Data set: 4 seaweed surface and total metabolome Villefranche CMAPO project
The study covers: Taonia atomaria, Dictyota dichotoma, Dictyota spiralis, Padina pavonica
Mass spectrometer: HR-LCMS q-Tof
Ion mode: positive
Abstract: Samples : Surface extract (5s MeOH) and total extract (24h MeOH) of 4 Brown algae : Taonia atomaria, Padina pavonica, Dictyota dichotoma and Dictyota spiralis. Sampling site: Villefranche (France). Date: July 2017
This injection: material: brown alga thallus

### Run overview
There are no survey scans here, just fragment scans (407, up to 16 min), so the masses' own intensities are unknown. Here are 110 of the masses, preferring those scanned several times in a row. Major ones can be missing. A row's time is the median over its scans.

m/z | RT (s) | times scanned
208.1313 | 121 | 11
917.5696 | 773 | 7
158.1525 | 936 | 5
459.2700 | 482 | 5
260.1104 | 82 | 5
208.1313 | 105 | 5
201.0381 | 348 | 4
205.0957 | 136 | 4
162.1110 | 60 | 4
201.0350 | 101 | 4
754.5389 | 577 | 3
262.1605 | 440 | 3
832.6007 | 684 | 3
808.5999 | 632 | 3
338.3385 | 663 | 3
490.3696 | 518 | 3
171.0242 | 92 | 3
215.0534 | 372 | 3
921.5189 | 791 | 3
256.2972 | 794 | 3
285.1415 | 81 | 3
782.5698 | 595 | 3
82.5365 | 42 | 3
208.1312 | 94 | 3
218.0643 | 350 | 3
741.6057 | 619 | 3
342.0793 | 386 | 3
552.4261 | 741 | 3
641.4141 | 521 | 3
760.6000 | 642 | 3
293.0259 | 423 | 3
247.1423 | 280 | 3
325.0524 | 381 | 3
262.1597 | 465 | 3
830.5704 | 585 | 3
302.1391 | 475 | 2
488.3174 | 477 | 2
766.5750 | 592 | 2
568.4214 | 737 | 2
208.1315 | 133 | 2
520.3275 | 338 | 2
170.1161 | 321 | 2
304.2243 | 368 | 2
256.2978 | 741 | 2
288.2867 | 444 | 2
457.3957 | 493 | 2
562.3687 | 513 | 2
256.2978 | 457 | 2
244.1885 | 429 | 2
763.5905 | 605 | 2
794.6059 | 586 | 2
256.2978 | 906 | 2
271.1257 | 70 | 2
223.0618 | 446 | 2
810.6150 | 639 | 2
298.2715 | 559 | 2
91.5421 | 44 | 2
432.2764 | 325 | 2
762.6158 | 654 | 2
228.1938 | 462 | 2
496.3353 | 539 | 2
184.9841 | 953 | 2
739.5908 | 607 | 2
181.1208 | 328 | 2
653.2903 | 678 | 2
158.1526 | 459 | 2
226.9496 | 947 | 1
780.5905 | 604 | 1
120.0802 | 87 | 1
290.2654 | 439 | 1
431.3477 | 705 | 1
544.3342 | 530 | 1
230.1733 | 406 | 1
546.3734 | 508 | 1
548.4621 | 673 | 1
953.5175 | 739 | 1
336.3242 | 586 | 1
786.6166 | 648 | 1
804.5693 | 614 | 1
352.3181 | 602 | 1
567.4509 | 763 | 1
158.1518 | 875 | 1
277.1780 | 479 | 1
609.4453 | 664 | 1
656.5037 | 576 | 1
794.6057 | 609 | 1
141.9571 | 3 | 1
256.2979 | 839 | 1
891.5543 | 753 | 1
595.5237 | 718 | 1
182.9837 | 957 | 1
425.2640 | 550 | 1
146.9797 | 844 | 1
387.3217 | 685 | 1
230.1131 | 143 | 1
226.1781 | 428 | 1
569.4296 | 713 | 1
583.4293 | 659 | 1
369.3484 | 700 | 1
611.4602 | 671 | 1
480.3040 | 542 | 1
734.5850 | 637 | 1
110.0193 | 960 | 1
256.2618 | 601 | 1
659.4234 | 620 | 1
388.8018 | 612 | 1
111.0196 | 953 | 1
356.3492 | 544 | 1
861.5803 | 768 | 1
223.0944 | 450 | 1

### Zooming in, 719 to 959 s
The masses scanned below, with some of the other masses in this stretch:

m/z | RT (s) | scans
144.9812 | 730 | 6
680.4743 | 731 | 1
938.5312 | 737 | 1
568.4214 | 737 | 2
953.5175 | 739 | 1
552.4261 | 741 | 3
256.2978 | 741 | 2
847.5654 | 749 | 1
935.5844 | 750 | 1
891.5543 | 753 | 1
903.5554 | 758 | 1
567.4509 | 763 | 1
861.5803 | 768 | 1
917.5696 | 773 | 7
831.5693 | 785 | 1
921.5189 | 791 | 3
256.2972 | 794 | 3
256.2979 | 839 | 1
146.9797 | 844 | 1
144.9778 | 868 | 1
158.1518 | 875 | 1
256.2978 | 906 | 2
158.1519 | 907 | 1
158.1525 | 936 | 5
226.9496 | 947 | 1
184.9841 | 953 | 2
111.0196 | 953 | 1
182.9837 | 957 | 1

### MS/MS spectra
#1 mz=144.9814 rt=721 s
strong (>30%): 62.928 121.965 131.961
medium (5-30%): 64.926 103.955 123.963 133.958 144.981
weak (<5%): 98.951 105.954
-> Reads as inorganic or metal-containing ion.

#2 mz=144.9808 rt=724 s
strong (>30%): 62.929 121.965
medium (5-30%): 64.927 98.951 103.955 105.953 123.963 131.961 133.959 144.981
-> Reads as inorganic or metal-containing ion.

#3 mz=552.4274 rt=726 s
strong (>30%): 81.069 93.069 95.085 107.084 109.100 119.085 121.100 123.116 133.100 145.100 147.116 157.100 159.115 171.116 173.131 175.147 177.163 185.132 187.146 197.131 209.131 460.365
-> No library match. Formula: undetermined. By mass alone: 173.131 C13H17+, 171.116 C13H15+, 159.115 C12H15+, 157.100 C12H13+, 147.116 C11H15+, 145.100 C11H13+, 133.100 C10H13+, 123.116 C9H15+, 121.100 C9H13+, 119.085 C9H11+, 109.100 C8H13+, 107.084 C8H11+, 95.085 C7H11+, 93.069 C7H9+, 81.069 C6H9+.

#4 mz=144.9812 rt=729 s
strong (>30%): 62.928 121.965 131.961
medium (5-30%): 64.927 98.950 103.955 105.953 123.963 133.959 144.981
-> Reads as inorganic or metal-containing ion.

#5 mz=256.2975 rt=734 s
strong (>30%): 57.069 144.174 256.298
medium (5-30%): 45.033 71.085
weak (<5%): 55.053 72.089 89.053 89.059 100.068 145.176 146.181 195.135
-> The ion is C17H38N+. Likely class: Organonitrogen compounds.
Annotated peaks: 256.298 = C17H38N+ (precursor); 144.174 = C9H22N+; 71.085 = C5H11+; 57.069 = C4H9+

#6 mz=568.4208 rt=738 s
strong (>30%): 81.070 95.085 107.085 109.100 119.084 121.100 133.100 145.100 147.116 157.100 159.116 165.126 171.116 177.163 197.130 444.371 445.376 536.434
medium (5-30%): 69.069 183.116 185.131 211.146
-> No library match. Formula: undetermined. By mass alone: 171.116 C13H15+, 165.126 C11H17O+, 159.116 C12H15+, 157.100 C12H13+, 147.116 C11H15+, 145.100 C11H13+, 133.100 C10H13+, 121.100 C9H13+, 119.084 C9H11+, 109.100 C8H13+, 107.085 C8H11+, 95.085 C7H11+, 81.070 C6H9+, 69.069 C5H9+.

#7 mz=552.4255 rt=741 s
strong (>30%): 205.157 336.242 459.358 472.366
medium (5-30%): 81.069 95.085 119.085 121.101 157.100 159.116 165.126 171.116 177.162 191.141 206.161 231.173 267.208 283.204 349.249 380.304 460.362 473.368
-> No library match. Formula: undetermined. By mass alone: 171.116 C13H15+, 159.116 C12H15+, 157.100 C12H13+, 121.101 C9H13+, 119.085 C9H11+, 95.085 C7H11+, 81.069 C6H9+.

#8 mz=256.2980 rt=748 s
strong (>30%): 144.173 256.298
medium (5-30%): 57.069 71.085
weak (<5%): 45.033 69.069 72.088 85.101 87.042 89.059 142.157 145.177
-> The ion is C17H38N+. Likely class: Organonitrogen compounds.
Annotated peaks: 256.298 = C17H38N+ (precursor); 144.173 = C9H22N+; 71.085 = C5H11+; 57.069 = C4H9+

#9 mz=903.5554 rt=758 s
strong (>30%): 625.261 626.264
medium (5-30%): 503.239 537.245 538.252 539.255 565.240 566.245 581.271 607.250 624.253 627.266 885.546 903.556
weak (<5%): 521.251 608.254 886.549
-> Tentative composition C55H75N4O7+. The call may need more than this one scan.
Possible structures for C55H74N4O7 [M+H]+ (probability): C=Cc1c(C)c2cc3nc(c4c5nc(cc6[nH]c(cc1[nH]2)c(C)c6CC)C(C)=C5C(=O)OC4(O)C(=O)OC)C(CCC(=O)OCC=C(C)CCCC(C)CCCC(C)CCCC(C)C)C3C 0.11; something else 0.89
Annotated peaks: 903.556 = C55H75N4O7+ (precursor); 885.546 = C55H73N4O6+ (H2O lost); 625.261 = C35H37N4O7+; 624.253 = C35H36N4O7+•; 607.250 = C35H35N4O6+; 581.271 = C34H37N4O5+; 565.240 = C33H33N4O5+; 538.252 = C29H36N3O7+; 537.245 = C32H33N4O4+

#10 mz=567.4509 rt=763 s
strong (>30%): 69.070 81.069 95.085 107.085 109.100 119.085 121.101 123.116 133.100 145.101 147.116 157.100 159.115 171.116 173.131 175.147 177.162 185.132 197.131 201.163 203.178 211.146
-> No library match. Candidate ion formulas, none certain: C41H59O+, score 0.85. Top candidate: [M+H]+ of C41H58O. If C41H59O+: assigned product ions: 211.146 C16H19+, 203.178 C15H23+, 201.163 C15H21+, 197.131 C15H17+, 185.132 C14H17+, 177.162 C13H21+, 175.147 C13H19+, 173.131 C13H17+, 171.116 C13H15+, 159.115 C12H15+, 157.100 C12H13+, 147.116 C11H15+, 145.101 C11H13+, 133.100 C10H13+, 123.116 C9H15+, 121.101 C9H13+, 119.085 C9H11+, 109.100 C8H13+, 107.085 C8H11+, 95.085 C7H11+, 81.069 C6H9+, 69.070 C5H9+.

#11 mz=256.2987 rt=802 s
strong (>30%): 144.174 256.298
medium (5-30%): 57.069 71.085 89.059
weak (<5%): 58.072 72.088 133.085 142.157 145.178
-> The ion is C17H38N+. Likely class: Organonitrogen compounds.
Annotated peaks: 256.298 = C17H38N+ (precursor); 144.174 = C9H22N+; 71.085 = C5H11+; 57.069 = C4H9+

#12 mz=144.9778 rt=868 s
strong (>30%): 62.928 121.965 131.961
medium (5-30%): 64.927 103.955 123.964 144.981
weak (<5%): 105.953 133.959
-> Reads as inorganic or metal-containing ion.

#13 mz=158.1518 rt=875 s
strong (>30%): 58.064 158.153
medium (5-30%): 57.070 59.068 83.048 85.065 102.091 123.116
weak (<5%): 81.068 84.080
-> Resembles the [M+H]+ spectrum of 1,2,2,6,6-Pentamethylpiperidin-4-ol (CN1C(C)(C)CC(O)CC1(C)C, m/z 172.1696); the precursor differs by -CH2. That gives C9H19NO ([M+H]+). Suggests one CH2 fewer (demethylated form or lower homolog).
Annotated peaks: 158.153 = C9H20NO+ (precursor); 123.116 = C9H15+ (H2O + NH3 lost); 102.091 = C5H12NO+ (C4H8 lost); 85.065 = C5H9O+ (C4H11N lost); 84.080 = C5H10N+ (C4H10O lost); 81.068 = C6H9+; 58.064 = C3H8N+; 57.070 = C4H9+

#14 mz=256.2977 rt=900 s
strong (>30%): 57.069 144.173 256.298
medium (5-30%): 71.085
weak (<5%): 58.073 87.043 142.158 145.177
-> The ion is C17H38N+. Likely class: Organonitrogen compounds.
Annotated peaks: 256.298 = C17H38N+ (precursor); 144.173 = C9H22N+; 142.158 = C9H20N+; 71.085 = C5H11+; 57.069 = C4H9+

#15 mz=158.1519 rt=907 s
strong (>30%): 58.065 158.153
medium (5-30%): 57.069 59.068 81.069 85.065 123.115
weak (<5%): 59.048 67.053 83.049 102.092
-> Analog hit: 1,2,2,6,6-Pentamethylpiperidin-4-ol | CN1C(C)(C)CC(O)CC1(C)C | [M+H]+ | delta -14.0157 | -CH2. Formula C9H19NO, [M+H]+. Likely change: one CH2 fewer (demethylated form or lower homolog).
Annotated peaks: 158.153 = C9H20NO+ (precursor); 123.115 = C9H15+ (H2O + NH3 lost); 102.092 = C5H12NO+ (C4H8 lost); 85.065 = C5H9O+ (C4H11N lost); 81.069 = C6H9+; 67.053 = C5H7+; 58.065 = C3H8N+; 57.069 = C4H9+

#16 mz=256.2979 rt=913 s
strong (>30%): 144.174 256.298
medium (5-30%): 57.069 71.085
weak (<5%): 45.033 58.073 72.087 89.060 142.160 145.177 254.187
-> The ion is C17H38N+. Likely class: Organonitrogen compounds.
Annotated peaks: 256.298 = C17H38N+ (precursor); 144.174 = C9H22N+; 71.085 = C5H11+; 57.069 = C4H9+

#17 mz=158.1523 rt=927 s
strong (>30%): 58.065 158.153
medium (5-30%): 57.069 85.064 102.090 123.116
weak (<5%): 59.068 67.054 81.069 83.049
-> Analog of 1,2,2,6,6-Pentamethylpiperidin-4-ol (CN1C(C)(C)CC(O)CC1(C)C); mass difference -14.0157, -CH2. That gives C9H19NO ([M+H]+). Suggests one CH2 fewer (demethylated form or lower homolog).
Annotated peaks: 158.153 = C9H20NO+ (precursor); 123.116 = C9H15+ (H2O + NH3 lost); 102.090 = C5H12NO+ (C4H8 lost); 85.064 = C5H9O+ (C4H11N lost); 81.069 = C6H9+; 67.054 = C5H7+; 58.065 = C3H8N+; 57.069 = C4H9+

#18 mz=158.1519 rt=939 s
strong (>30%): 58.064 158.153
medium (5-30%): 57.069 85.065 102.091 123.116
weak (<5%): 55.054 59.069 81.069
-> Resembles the [M+H]+ spectrum of 1,2,2,6,6-Pentamethylpiperidin-4-ol (CN1C(C)(C)CC(O)CC1(C)C, m/z 172.1696); the precursor differs by -CH2. That gives C9H19NO ([M+H]+). Reads as one CH2 fewer (demethylated form or lower homolog).
Annotated peaks: 158.153 = C9H20NO+ (precursor); 123.116 = C9H15+ (H2O + NH3 lost); 102.091 = C5H12NO+ (C4H8 lost); 85.065 = C5H9O+ (C4H11N lost); 81.069 = C6H9+; 58.064 = C3H8N+; 57.069 = C4H9+

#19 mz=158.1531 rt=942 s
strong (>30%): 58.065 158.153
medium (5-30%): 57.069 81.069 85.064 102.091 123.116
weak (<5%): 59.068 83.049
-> Tentatively 2,2,6,6-Tetramethyl-4-piperidinol, CC1(C)CC(O)CC(C)(C)N1 or a related isomer (C9H19NO, [M+H]+).
Possible structures for C9H19NO [M+H]+ (probability): 2,2,6,6-Tetramethyl-4-piperidinol, CC1(C)CC(O)CC(C)(C)N1 0.44; something else 0.56
Annotated peaks: 158.153 = C9H20NO+ (precursor); 123.116 = C9H15+ (H2O + NH3 lost); 102.091 = C5H12NO+ (C4H8 lost); 85.064 = C5H9O+ (C4H11N lost); 83.049 = C5H7O+; 81.069 = C6H9+; 58.065 = C3H8N+; 57.069 = C4H9+

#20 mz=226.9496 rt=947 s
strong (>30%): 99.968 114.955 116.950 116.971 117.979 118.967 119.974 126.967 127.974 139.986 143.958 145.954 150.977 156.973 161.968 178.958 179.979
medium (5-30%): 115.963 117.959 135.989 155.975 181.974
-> Reads as salt cluster ion.

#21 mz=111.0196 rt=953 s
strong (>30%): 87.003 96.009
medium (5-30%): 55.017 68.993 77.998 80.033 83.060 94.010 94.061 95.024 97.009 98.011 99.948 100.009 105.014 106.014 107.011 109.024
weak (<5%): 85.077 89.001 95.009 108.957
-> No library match. Formula: undetermined. By mass alone: 55.017 C3H3O+.

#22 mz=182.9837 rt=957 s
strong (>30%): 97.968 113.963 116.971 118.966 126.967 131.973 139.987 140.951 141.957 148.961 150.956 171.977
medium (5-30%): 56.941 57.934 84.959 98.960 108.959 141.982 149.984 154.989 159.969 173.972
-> Reads as inorganic or metal-containing ion.

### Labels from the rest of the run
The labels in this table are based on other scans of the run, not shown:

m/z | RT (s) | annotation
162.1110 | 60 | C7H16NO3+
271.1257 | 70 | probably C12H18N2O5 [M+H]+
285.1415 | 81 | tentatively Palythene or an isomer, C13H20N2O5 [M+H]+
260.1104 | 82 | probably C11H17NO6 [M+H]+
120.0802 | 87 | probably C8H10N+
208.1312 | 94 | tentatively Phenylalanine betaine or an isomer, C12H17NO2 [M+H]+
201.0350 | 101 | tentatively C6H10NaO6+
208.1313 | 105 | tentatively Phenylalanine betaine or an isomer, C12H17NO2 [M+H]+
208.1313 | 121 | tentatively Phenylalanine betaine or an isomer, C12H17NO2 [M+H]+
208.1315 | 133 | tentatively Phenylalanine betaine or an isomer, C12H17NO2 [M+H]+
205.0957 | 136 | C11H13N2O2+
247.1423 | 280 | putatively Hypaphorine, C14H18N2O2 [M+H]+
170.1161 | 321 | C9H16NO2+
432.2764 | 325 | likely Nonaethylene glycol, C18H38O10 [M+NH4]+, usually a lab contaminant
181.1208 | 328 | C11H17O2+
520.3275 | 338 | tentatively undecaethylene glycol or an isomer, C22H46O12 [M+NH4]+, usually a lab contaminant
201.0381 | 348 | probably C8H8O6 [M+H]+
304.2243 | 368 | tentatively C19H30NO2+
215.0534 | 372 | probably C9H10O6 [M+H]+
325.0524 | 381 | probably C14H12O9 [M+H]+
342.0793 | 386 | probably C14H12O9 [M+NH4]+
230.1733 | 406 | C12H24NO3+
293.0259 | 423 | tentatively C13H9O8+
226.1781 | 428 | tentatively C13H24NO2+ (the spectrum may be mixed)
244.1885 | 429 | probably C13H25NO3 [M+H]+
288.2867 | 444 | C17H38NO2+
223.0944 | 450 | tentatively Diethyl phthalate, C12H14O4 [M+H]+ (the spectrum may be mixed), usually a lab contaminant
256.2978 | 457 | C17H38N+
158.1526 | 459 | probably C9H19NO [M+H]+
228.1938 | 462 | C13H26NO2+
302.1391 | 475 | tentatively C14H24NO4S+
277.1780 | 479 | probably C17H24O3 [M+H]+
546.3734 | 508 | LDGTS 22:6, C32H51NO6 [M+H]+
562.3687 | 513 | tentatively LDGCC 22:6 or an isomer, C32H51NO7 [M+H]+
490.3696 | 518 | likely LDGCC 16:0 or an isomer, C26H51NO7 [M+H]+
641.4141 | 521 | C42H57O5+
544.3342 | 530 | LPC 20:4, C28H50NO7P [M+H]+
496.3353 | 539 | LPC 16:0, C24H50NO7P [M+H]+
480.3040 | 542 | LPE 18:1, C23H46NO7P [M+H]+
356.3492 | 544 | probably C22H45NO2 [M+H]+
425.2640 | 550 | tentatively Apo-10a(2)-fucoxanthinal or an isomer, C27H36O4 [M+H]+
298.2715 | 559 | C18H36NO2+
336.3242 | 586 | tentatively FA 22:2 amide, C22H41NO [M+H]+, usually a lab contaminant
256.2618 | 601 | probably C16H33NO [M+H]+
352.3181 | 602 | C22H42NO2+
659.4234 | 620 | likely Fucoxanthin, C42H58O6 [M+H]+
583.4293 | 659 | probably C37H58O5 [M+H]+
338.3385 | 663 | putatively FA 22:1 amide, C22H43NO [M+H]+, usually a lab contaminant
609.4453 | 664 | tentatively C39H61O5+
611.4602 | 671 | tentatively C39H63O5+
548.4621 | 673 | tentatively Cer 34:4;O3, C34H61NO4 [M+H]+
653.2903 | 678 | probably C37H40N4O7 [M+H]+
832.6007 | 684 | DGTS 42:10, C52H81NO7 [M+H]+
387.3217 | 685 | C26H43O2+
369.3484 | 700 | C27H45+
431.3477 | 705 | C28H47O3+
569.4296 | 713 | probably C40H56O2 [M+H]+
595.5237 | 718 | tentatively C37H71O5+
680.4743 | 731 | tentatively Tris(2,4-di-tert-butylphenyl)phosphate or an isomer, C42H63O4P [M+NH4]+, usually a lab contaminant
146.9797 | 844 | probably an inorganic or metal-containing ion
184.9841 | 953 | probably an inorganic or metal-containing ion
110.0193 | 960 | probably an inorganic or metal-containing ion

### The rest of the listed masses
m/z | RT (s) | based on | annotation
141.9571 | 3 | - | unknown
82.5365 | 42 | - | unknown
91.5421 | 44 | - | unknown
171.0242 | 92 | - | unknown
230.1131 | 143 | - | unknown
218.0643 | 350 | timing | probably [M+NH4]+ of the molecule that gives 201.0381 (C8H8O6)
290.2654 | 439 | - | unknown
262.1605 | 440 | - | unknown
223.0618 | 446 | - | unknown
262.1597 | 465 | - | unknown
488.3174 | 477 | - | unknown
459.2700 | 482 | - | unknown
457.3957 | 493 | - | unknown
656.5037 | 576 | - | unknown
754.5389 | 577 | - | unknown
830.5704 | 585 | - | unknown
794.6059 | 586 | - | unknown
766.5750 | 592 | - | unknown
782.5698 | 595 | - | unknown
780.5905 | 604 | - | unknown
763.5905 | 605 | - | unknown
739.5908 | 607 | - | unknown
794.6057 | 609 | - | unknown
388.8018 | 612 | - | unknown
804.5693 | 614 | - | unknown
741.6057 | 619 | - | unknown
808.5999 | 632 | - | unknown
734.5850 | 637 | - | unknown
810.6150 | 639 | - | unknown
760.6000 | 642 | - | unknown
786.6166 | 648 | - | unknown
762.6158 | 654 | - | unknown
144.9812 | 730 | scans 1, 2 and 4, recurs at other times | probably an inorganic or metal-containing ion (perhaps background, or a peak's tail)
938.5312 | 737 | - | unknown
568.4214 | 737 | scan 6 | unknown
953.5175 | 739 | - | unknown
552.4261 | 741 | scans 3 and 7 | unknown
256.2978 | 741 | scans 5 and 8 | C17H38N+
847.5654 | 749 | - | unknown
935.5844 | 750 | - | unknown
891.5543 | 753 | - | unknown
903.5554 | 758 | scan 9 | tentatively C55H75N4O7+
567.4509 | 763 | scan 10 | unknown
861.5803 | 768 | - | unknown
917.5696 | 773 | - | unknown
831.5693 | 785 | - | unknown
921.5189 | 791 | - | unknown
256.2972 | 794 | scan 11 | C17H38N+
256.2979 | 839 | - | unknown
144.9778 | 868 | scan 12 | probably an inorganic or metal-containing ion
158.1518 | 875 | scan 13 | probably C9H19NO [M+H]+
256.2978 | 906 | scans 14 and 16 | C17H38N+
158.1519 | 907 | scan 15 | probably C9H19NO [M+H]+
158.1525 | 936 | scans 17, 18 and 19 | tentatively 2,2,6,6-Tetramethyl-4-piperidinol or an isomer, C9H19NO [M+H]+, usually a lab contaminant
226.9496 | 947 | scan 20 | probably a salt cluster ion
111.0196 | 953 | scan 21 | unknown
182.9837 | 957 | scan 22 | probably an inorganic or metal-containing ion

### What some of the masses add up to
- At 348 s, 2 masses probably come from one molecule, C8H8O6: 201.0381 [M+H]+ and 218.0643 [M+NH4]+.